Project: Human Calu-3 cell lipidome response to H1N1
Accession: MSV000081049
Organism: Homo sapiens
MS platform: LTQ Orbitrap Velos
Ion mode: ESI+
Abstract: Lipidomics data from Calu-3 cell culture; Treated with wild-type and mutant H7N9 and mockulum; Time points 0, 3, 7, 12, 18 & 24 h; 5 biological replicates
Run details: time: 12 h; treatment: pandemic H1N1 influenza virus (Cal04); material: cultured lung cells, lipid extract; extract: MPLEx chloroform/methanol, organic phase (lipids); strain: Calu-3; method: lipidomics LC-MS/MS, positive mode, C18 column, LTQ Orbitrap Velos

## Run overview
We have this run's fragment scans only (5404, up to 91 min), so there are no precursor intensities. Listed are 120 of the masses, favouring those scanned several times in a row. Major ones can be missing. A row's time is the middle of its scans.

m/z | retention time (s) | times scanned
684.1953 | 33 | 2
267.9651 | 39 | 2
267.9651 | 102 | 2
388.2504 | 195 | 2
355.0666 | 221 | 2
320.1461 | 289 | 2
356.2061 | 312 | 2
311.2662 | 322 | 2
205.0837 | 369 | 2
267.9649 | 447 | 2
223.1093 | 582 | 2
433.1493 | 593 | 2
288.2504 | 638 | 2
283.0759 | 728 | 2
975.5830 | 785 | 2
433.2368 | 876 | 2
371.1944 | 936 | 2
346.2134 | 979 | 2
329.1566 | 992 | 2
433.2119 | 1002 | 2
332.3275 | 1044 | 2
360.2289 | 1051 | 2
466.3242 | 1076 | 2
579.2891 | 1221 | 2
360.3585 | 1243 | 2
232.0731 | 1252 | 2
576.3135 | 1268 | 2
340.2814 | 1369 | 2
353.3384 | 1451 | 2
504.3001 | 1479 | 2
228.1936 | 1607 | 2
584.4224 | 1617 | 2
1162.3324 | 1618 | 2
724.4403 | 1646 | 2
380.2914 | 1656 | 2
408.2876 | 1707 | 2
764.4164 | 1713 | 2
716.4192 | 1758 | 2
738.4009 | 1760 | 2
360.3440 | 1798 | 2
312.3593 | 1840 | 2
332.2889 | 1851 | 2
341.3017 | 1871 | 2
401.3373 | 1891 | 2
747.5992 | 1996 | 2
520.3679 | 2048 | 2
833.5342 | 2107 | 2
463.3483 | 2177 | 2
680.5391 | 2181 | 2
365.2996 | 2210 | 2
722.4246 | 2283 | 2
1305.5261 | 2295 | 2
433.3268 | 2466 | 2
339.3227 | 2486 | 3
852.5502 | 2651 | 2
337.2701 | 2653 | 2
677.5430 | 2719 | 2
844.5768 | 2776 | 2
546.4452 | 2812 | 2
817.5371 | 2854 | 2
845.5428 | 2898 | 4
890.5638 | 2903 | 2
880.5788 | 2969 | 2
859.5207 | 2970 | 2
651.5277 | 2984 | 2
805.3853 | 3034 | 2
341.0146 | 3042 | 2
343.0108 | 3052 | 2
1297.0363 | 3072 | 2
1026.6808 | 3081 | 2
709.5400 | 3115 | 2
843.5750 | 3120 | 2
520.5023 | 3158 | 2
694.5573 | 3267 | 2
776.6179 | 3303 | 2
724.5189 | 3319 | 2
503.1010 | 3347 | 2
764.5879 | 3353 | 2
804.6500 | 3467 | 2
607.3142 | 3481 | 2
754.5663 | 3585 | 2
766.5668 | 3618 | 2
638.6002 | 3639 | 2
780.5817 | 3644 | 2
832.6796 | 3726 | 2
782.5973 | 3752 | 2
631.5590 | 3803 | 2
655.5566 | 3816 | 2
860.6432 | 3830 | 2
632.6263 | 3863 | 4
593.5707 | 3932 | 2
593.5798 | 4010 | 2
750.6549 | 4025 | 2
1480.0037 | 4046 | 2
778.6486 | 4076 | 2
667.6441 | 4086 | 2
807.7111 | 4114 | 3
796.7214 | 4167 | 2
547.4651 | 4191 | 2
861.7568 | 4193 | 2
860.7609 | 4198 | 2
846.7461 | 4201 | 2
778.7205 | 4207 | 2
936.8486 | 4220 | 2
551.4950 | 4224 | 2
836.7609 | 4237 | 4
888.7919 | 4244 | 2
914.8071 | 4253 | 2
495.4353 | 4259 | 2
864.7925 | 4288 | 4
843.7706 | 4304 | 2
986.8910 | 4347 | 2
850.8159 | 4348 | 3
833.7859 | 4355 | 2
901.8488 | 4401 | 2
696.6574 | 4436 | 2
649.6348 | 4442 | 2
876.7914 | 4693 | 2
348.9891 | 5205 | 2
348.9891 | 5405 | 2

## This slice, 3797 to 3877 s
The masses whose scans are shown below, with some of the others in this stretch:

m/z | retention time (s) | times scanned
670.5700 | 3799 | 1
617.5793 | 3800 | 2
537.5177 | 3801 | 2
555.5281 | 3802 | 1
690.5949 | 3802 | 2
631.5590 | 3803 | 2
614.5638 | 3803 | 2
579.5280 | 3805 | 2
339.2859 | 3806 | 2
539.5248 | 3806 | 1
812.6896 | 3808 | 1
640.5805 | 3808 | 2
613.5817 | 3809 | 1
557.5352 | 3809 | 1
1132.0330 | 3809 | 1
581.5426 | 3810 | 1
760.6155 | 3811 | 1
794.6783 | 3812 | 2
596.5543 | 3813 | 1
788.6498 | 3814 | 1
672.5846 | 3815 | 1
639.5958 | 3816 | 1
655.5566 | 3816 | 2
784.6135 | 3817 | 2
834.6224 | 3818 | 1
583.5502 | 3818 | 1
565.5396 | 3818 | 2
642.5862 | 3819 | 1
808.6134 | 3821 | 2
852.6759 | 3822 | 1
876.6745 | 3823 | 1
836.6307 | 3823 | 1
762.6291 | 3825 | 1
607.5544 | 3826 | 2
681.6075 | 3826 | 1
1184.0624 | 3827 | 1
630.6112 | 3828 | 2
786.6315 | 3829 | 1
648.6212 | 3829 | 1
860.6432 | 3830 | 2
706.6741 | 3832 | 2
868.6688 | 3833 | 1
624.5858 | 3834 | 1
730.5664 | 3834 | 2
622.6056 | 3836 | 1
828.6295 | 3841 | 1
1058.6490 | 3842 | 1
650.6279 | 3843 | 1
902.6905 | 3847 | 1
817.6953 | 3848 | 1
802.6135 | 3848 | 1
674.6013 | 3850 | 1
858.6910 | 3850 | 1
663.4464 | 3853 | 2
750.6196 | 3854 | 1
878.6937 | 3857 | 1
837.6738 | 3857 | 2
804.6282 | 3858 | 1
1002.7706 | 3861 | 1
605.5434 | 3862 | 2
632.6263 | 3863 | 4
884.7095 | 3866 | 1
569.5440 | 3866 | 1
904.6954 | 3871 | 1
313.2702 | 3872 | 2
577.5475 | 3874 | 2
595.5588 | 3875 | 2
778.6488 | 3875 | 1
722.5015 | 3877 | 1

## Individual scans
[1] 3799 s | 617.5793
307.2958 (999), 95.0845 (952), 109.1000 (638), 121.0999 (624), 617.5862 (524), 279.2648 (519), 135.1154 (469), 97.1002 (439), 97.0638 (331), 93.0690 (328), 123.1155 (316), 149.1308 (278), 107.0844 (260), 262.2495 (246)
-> By mass alone: 149.1308 C11H17+, 135.1154 C10H15+, 123.1155 C9H15+, 121.0999 C9H13+, 109.1000 C8H13+, 107.0844 C8H11+, 97.1002 C7H13+, 97.0638 C6H9O+, 95.0845 C7H11+, 93.0690 C7H9+. Formula candidates: C41H77O3+ 0.19.

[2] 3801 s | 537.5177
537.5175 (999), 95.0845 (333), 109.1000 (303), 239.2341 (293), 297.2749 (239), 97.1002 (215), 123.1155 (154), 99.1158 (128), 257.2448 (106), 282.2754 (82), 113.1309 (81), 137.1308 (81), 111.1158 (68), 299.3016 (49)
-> By mass alone: 137.1308 C10H17+, 123.1155 C9H15+, 113.1309 C8H17+, 111.1158 C8H15+, 109.1000 C8H13+, 99.1158 C7H15+, 97.1002 C7H13+, 95.0845 C7H11+. Formula candidates: C35H69O3+ 0.39.

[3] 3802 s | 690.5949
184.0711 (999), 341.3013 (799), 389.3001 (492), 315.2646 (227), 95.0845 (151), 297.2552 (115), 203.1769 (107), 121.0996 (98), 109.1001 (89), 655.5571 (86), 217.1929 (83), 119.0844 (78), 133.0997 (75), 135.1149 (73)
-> Level 3: DG 18:0_22:4 | C43H76O5 | [M+NH4]+.
Peak formulas, by exact mass:
95.0845 C7H11+
109.1001 C8H13+
119.0844 C9H11+
121.0996 C9H13+
133.0997 C10H13+
135.1149 C10H15+
203.1769 C15H23+
217.1929 C16H25+
297.2552 C22H33+
315.2646 C22H35O+
341.3013 C21H41O3+
389.3001 C25H41O3+
655.5571 C43H75O4+

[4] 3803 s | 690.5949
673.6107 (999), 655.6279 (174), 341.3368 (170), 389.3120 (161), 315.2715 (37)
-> Reads as inorganic or metal-containing ion. Estimated probability 0.80.

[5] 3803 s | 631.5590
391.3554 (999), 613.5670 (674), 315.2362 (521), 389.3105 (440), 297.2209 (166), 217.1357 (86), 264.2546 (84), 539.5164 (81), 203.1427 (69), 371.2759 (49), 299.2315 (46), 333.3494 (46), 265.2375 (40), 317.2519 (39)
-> Ion formula C41H75O4+; adduct and structure open. This scan alone may not settle the call. Much of the strong signal is not assigned to this ion.

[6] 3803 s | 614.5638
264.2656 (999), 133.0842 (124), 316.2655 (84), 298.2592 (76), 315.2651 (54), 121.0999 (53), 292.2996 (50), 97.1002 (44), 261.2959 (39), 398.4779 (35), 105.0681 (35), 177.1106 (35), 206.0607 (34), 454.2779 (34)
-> By mass alone: 133.0842 C6H13O3+, 121.0999 C9H13+.

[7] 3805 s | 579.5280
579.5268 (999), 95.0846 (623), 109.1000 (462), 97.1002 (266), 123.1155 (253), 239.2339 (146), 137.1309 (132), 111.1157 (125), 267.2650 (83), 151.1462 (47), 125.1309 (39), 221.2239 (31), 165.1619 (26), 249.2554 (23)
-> Best ion formula, uncertain: C37H71O4+.
Peak formulas, by exact mass:
95.0846 C7H11+
97.1002 C7H13+
109.1000 C8H13+
111.1157 C8H15+
123.1155 C9H15+
125.1309 C9H17+
137.1309 C10H17+
151.1462 C11H19+
165.1619 C12H21+
221.2239 C16H29+
239.2339 C16H31O+
267.2650 C18H35O+
579.5268 C37H71O4+ (precursor)

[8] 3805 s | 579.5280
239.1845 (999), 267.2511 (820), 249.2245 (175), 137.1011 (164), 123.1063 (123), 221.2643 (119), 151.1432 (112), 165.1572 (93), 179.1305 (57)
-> Ion formula C37H71O4+; adduct and structure open. This scan alone may not settle the call.

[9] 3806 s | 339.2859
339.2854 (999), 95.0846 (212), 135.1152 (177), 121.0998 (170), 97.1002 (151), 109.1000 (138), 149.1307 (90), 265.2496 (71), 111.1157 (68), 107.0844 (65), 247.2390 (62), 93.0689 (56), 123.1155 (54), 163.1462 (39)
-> Tentatively the lipid MG 18:1 (C21H40O4, [M+H-H2O]+). Estimated probability 0.63.
Peak formulas, by exact mass:
93.0689 C7H9+
95.0846 C7H11+
97.1002 C7H13+
107.0844 C8H11+
109.1000 C8H13+
111.1157 C8H15+
121.0998 C9H13+
123.1155 C9H15+
135.1152 C10H15+
149.1307 C11H17+
163.1462 C12H19+
247.2390 C18H31+
265.2496 C18H33O+
339.2854 C21H39O3+ (precursor)

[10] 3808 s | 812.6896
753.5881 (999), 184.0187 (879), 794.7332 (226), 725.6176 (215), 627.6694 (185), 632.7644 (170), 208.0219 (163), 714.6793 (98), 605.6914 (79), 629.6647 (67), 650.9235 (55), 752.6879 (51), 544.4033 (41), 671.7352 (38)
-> Best ion formula, uncertain: C48H94NO8+.

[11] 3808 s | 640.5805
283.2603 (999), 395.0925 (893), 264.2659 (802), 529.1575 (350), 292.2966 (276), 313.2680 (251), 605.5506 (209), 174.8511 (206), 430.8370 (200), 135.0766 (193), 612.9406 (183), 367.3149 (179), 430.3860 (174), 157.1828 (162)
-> Best ion formula, uncertain: C39H78NO5+.

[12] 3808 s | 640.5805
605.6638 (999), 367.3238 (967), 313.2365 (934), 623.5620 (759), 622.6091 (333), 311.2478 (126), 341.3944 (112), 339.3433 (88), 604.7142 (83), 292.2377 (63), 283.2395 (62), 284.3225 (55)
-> Best ion formula, uncertain: C39H78NO5+.

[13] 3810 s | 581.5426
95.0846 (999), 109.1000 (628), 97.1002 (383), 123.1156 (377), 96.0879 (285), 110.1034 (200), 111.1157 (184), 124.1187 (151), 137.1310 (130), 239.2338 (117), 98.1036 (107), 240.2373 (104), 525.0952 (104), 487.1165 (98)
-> By mass alone: 137.1310 C10H17+, 123.1156 C9H15+, 111.1157 C8H15+, 109.1000 C8H13+, 97.1002 C7H13+, 95.0846 C7H11+.

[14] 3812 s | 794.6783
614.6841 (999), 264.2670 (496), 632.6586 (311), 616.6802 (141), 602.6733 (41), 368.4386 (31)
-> Ion formula C48H92NO7+; adduct and structure open. This scan alone may not settle the call.

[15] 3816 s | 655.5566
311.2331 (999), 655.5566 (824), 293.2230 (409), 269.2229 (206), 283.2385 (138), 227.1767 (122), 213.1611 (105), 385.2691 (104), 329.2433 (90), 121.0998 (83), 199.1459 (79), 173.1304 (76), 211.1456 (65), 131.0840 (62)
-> Ion formula C43H75O4+; adduct and structure open. Estimated probability 0.99. Likely class: Glycerolipids.
Peak formulas, by exact mass:
121.0998 C9H13+
131.0840 C10H11+
173.1304 C13H17+
199.1459 C15H19+
211.1456 C16H19+
213.1611 C16H21+
227.1767 C17H23+
269.2229 C20H29+
283.2385 C21H31+
293.2230 C22H29+
311.2331 C22H31O+
329.2433 C22H33O2+
385.2691 C25H37O3+
655.5566 C43H75O4+ (precursor)

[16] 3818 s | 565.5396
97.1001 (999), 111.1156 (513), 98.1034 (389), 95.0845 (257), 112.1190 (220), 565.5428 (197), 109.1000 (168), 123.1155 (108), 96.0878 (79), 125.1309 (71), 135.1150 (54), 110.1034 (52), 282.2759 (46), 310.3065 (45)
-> By mass alone: 135.1150 C10H15+, 125.1309 C9H17+, 123.1155 C9H15+, 111.1156 C8H15+, 109.1000 C8H13+, 97.1001 C7H13+, 95.0845 C7H11+.

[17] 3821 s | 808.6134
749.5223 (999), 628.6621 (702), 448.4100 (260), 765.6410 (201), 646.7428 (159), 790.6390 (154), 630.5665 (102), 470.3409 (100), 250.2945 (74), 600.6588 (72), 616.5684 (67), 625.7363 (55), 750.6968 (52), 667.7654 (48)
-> Ion formula C47H87NO7P+; adduct and structure open. This scan alone may not settle the call. Much of the strong signal is not assigned to this ion.

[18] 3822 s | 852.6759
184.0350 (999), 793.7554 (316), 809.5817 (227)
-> C50H95NO7P+; most likely C50H94NO7P as [M+H]+. No structure assigned. Estimated probability 0.81.
Peak formulas, by exact mass:
184.0350 C4H11NO5P+

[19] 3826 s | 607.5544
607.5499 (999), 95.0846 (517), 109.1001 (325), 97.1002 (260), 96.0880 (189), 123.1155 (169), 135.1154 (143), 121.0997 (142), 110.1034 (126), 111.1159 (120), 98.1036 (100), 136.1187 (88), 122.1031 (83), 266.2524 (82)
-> By mass alone: 135.1154 C10H15+, 123.1155 C9H15+, 121.0997 C9H13+, 111.1159 C8H15+, 109.1001 C8H13+, 97.1002 C7H13+, 95.0846 C7H11+.

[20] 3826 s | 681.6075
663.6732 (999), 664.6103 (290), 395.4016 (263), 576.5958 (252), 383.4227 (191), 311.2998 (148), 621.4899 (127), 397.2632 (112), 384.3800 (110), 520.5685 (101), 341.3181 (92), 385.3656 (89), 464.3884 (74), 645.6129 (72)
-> Best ion formula, uncertain: C44H82NaO3+. This ion alone may not settle the call.

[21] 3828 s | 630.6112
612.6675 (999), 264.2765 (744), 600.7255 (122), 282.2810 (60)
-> Ion formula C42H80NO2+; adduct and structure open. This scan alone may not settle the call. Much of the strong signal is not assigned to this ion.

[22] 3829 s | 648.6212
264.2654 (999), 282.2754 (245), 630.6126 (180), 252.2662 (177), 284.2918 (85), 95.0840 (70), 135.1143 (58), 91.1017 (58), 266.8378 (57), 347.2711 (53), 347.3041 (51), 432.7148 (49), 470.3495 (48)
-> Cer 18:1;O2/24:1, C42H81NO3, [M+H]+; ceramide by its class-specific fragments.
Peak formulas, by exact mass:
95.0840 C7H11+
252.2662 C17H34N+
264.2654 C18H34N+
282.2754 C18H36NO+
284.2918 C18H38NO+
630.6126 C42H80NO2+

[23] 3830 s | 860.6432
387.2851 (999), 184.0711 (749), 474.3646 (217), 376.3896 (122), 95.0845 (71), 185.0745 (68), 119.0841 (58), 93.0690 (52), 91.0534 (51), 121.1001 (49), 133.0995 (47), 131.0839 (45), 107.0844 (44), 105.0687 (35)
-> Ion formula C51H91NO7P+; adduct and structure open. Estimated probability 0.93. Likely class: Glycerophospholipids.
Peak formulas, by exact mass:
91.0534 C7H7+
93.0690 C7H9+
95.0845 C7H11+
107.0844 C8H11+
119.0841 C9H11+
121.1001 C9H13+
131.0839 C10H11+
133.0995 C10H13+
184.0711 C5H15NO4P+
376.3896 C26H50N+
387.2851 C25H39O3+
474.3646 C26H53NO4P+

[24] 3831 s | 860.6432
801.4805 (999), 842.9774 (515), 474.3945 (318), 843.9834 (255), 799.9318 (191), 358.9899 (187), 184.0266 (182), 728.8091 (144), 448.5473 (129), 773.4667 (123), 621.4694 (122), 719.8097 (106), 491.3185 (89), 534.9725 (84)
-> Ion formula C51H91NO7P+; adduct and structure open. This scan alone may not settle the call.

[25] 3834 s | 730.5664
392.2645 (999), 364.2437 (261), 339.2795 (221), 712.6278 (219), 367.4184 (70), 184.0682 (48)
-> Ion formula C41H81NO7P+; adduct and structure open. This scan alone may not settle the call. Estimated probability 0.97.
Peak formulas, by exact mass:
364.2437 C21H34NO4+

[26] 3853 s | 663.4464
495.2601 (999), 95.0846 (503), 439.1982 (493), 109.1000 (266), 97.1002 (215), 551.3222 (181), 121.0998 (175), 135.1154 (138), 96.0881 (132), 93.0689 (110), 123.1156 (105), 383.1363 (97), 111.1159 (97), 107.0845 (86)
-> Best ion formula, uncertain: C42H64O4P+. Estimated probability 0.53.
Chance of each structure for C42H63O4P [M+H]+:
Tris(2,4-di-tert-butylphenyl)phosphate, CC(C)(C)c1ccc(OP(=O)(Oc2ccc(C(C)(C)C)cc2C(C)(C)C)Oc2ccc(C(C)(C)C)cc2C(C)(C)C)c(C(C)(C)C)c1: 15%
other: 85%
Peak formulas, by exact mass:
93.0689 C7H9+
95.0846 C7H11+
97.1002 C7H13+
107.0845 C8H11+
109.1000 C8H13+
111.1159 C8H15+
121.0998 C9H13+
123.1156 C9H15+
135.1154 C10H15+
383.1363 C22H24O4P+
439.1982 C26H32O4P+
495.2601 C30H40O4P+
551.3222 C34H48O4P+

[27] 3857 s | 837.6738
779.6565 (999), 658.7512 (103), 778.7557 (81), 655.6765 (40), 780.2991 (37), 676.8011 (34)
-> C47H95N2NaO6P+; most likely C47H95N2O6P as [M+Na]+. No structure assigned. This scan alone may not settle the call. Estimated probability 0.81.
Peak formulas, by exact mass:
655.6765 C43H88N2Na+
779.6565 C46H93NaO5P+

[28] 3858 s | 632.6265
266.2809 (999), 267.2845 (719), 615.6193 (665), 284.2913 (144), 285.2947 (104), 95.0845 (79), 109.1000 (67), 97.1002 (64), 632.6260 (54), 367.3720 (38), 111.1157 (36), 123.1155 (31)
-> C42H82NO2+; most likely C42H81NO2 as [M+H]+. No structure assigned. Much of the strong signal is not assigned to this ion.

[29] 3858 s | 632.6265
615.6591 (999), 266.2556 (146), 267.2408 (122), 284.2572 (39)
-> Ion formula C42H82NO2+; adduct and structure open. This scan alone may not settle the call. Much of the strong signal is not assigned to this ion.

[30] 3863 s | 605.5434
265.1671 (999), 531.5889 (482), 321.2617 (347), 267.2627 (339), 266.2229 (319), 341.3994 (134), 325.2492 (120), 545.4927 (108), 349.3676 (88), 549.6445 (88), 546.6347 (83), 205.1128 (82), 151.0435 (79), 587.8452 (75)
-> Ion formula C39H73O4+; adduct and structure open. This scan alone may not settle the call.

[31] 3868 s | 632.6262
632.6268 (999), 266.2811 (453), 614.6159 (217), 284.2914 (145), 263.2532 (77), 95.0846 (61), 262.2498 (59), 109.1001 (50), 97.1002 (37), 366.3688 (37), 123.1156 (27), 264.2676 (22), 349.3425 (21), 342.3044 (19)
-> Ion formula C42H82NO2+; adduct and structure open. Estimated probability 0.99.
Peak formulas, by exact mass:
95.0846 C7H11+
97.1002 C7H13+
109.1001 C8H13+
123.1156 C9H15+
262.2498 C18H32N+
266.2811 C18H36N+
284.2914 C18H38NO+
349.3425 C24H45O+
366.3688 C24H48NO+
614.6159 C42H80NO+
632.6268 C42H82NO2+ (precursor)

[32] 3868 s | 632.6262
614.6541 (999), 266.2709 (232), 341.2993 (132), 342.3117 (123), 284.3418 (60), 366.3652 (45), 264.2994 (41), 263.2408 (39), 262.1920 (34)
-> Ion formula C42H82NO2+; adduct and structure open. This scan alone may not settle the call. Much of the strong signal is not assigned to this ion.

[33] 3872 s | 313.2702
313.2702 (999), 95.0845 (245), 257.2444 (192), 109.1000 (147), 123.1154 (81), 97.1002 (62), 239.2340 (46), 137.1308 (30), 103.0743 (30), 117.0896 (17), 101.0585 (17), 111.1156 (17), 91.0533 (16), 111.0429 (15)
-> Likely the lipid MG 16:0 (C19H38O4, [M+H-H2O]+). Estimated probability 0.73.
Peak formulas, by exact mass:
91.0533 C7H7+
95.0845 C7H11+
97.1002 C7H13+
101.0585 C5H9O2+
103.0743 C5H11O2+
109.1000 C8H13+
111.0429 C6H7O2+
111.1156 C8H15+
117.0896 C6H13O2+
123.1154 C9H15+
137.1308 C10H17+
239.2340 C16H31O+
257.2444 C16H33O2+
313.2702 C19H37O3+ (precursor)

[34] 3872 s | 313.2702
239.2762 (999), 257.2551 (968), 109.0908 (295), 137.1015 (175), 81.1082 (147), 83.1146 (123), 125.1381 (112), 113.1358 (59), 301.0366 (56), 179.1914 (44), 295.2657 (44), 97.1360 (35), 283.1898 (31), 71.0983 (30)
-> Ion formula C19H37O3+; adduct and structure open. This scan alone may not settle the call. Much of the strong signal is not assigned to this ion.

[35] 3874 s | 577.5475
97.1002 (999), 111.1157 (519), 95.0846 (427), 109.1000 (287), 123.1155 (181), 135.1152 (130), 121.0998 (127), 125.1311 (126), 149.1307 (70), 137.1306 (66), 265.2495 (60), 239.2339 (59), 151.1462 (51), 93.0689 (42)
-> By mass alone: 151.1462 C11H19+, 149.1307 C11H17+, 137.1306 C10H17+, 135.1152 C10H15+, 125.1311 C9H17+, 123.1155 C9H15+, 121.0998 C9H13+, 111.1157 C8H15+, 109.1000 C8H13+, 97.1002 C7H13+, 95.0846 C7H11+. Formula candidates: C36H74NaO3+ 0.08.

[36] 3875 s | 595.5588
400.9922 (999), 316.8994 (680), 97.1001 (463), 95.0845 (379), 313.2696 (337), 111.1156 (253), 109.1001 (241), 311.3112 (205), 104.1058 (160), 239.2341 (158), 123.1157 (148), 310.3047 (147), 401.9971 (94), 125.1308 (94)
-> Best ion formula, uncertain: C38H75O4+.

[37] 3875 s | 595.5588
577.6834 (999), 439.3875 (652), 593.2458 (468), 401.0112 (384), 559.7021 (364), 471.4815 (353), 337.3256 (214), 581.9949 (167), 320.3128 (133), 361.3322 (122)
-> Best ion formula, uncertain: C38H75O4+. This scan alone may not settle the call.

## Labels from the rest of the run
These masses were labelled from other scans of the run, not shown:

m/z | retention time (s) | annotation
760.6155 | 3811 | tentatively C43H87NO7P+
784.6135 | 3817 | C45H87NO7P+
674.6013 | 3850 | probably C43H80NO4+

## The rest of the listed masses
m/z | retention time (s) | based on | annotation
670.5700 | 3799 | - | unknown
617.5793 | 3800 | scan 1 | unknown
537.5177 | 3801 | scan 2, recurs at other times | unknown (perhaps background, or a peak's tail)
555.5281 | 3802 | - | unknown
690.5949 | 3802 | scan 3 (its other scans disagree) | DG 18:0_22:4, C43H76O5 [M+NH4]+
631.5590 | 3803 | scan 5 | probably C41H75O4+ (the spectrum may be mixed)
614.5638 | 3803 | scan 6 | unknown
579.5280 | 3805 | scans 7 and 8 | tentatively C37H71O4+
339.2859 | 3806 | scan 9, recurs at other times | tentatively MG 18:1, C21H40O4 [M+H-H2O]+ (perhaps background, or a peak's tail)
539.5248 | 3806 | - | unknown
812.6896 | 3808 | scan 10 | tentatively C48H94NO8+
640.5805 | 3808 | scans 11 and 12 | tentatively C39H78NO5+
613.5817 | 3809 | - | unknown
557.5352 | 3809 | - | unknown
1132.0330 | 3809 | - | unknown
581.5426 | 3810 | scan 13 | unknown
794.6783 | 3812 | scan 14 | probably C48H92NO7+
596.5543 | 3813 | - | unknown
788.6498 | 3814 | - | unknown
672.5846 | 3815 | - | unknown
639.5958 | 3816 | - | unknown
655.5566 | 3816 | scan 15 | C43H75O4+
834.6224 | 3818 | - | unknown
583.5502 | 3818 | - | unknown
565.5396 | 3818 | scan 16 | unknown
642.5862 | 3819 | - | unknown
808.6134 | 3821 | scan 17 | probably C47H87NO7P+ (the spectrum may be mixed)
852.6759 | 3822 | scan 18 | probably C50H94NO7P [M+H]+
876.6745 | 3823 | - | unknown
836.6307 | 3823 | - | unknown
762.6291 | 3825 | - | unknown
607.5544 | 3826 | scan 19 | unknown
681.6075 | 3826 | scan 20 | tentatively C44H82NaO3+
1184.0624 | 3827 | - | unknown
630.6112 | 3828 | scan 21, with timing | probably [M+H-H2O]+ of the molecule that gives 648.6212 (Cer 18:1;O2/24:1)
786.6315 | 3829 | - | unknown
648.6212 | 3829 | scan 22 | Cer 18:1;O2/24:1, C42H81NO3 [M+H]+
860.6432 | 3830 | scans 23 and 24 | C51H91NO7P+
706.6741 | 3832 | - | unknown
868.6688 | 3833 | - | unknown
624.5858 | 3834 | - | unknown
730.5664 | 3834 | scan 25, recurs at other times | probably C41H81NO7P+ (perhaps background, or a peak's tail)
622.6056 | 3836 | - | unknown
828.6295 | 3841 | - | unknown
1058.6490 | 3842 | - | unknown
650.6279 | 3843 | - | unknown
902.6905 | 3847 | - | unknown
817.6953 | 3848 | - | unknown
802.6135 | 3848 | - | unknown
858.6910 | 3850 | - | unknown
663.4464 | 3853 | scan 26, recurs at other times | tentatively C42H64O4P+ (perhaps background, or a peak's tail)
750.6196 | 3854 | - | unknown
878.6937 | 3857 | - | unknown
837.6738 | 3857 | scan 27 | probably C47H95N2O6P [M+Na]+
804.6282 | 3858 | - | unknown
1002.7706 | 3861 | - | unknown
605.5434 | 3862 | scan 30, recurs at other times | probably C39H73O4+ (perhaps background, or a peak's tail)
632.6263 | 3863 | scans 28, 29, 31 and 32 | probably C42H81NO2 [M+H]+ (the spectrum may be mixed)
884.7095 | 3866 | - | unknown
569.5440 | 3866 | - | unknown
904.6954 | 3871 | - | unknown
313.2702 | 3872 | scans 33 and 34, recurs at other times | likely MG 16:0, C19H38O4 [M+H-H2O]+ (perhaps background, or a peak's tail)
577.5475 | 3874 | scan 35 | unknown
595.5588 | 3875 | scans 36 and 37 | tentatively C38H75O4+
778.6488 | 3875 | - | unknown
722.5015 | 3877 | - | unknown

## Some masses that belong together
- At 3829 s, 2 masses probably come from one molecule, Cer 18:1;O2/24:1 (C42H81NO3): 648.6212 [M+H]+ and 630.6112 [M+H-H2O]+.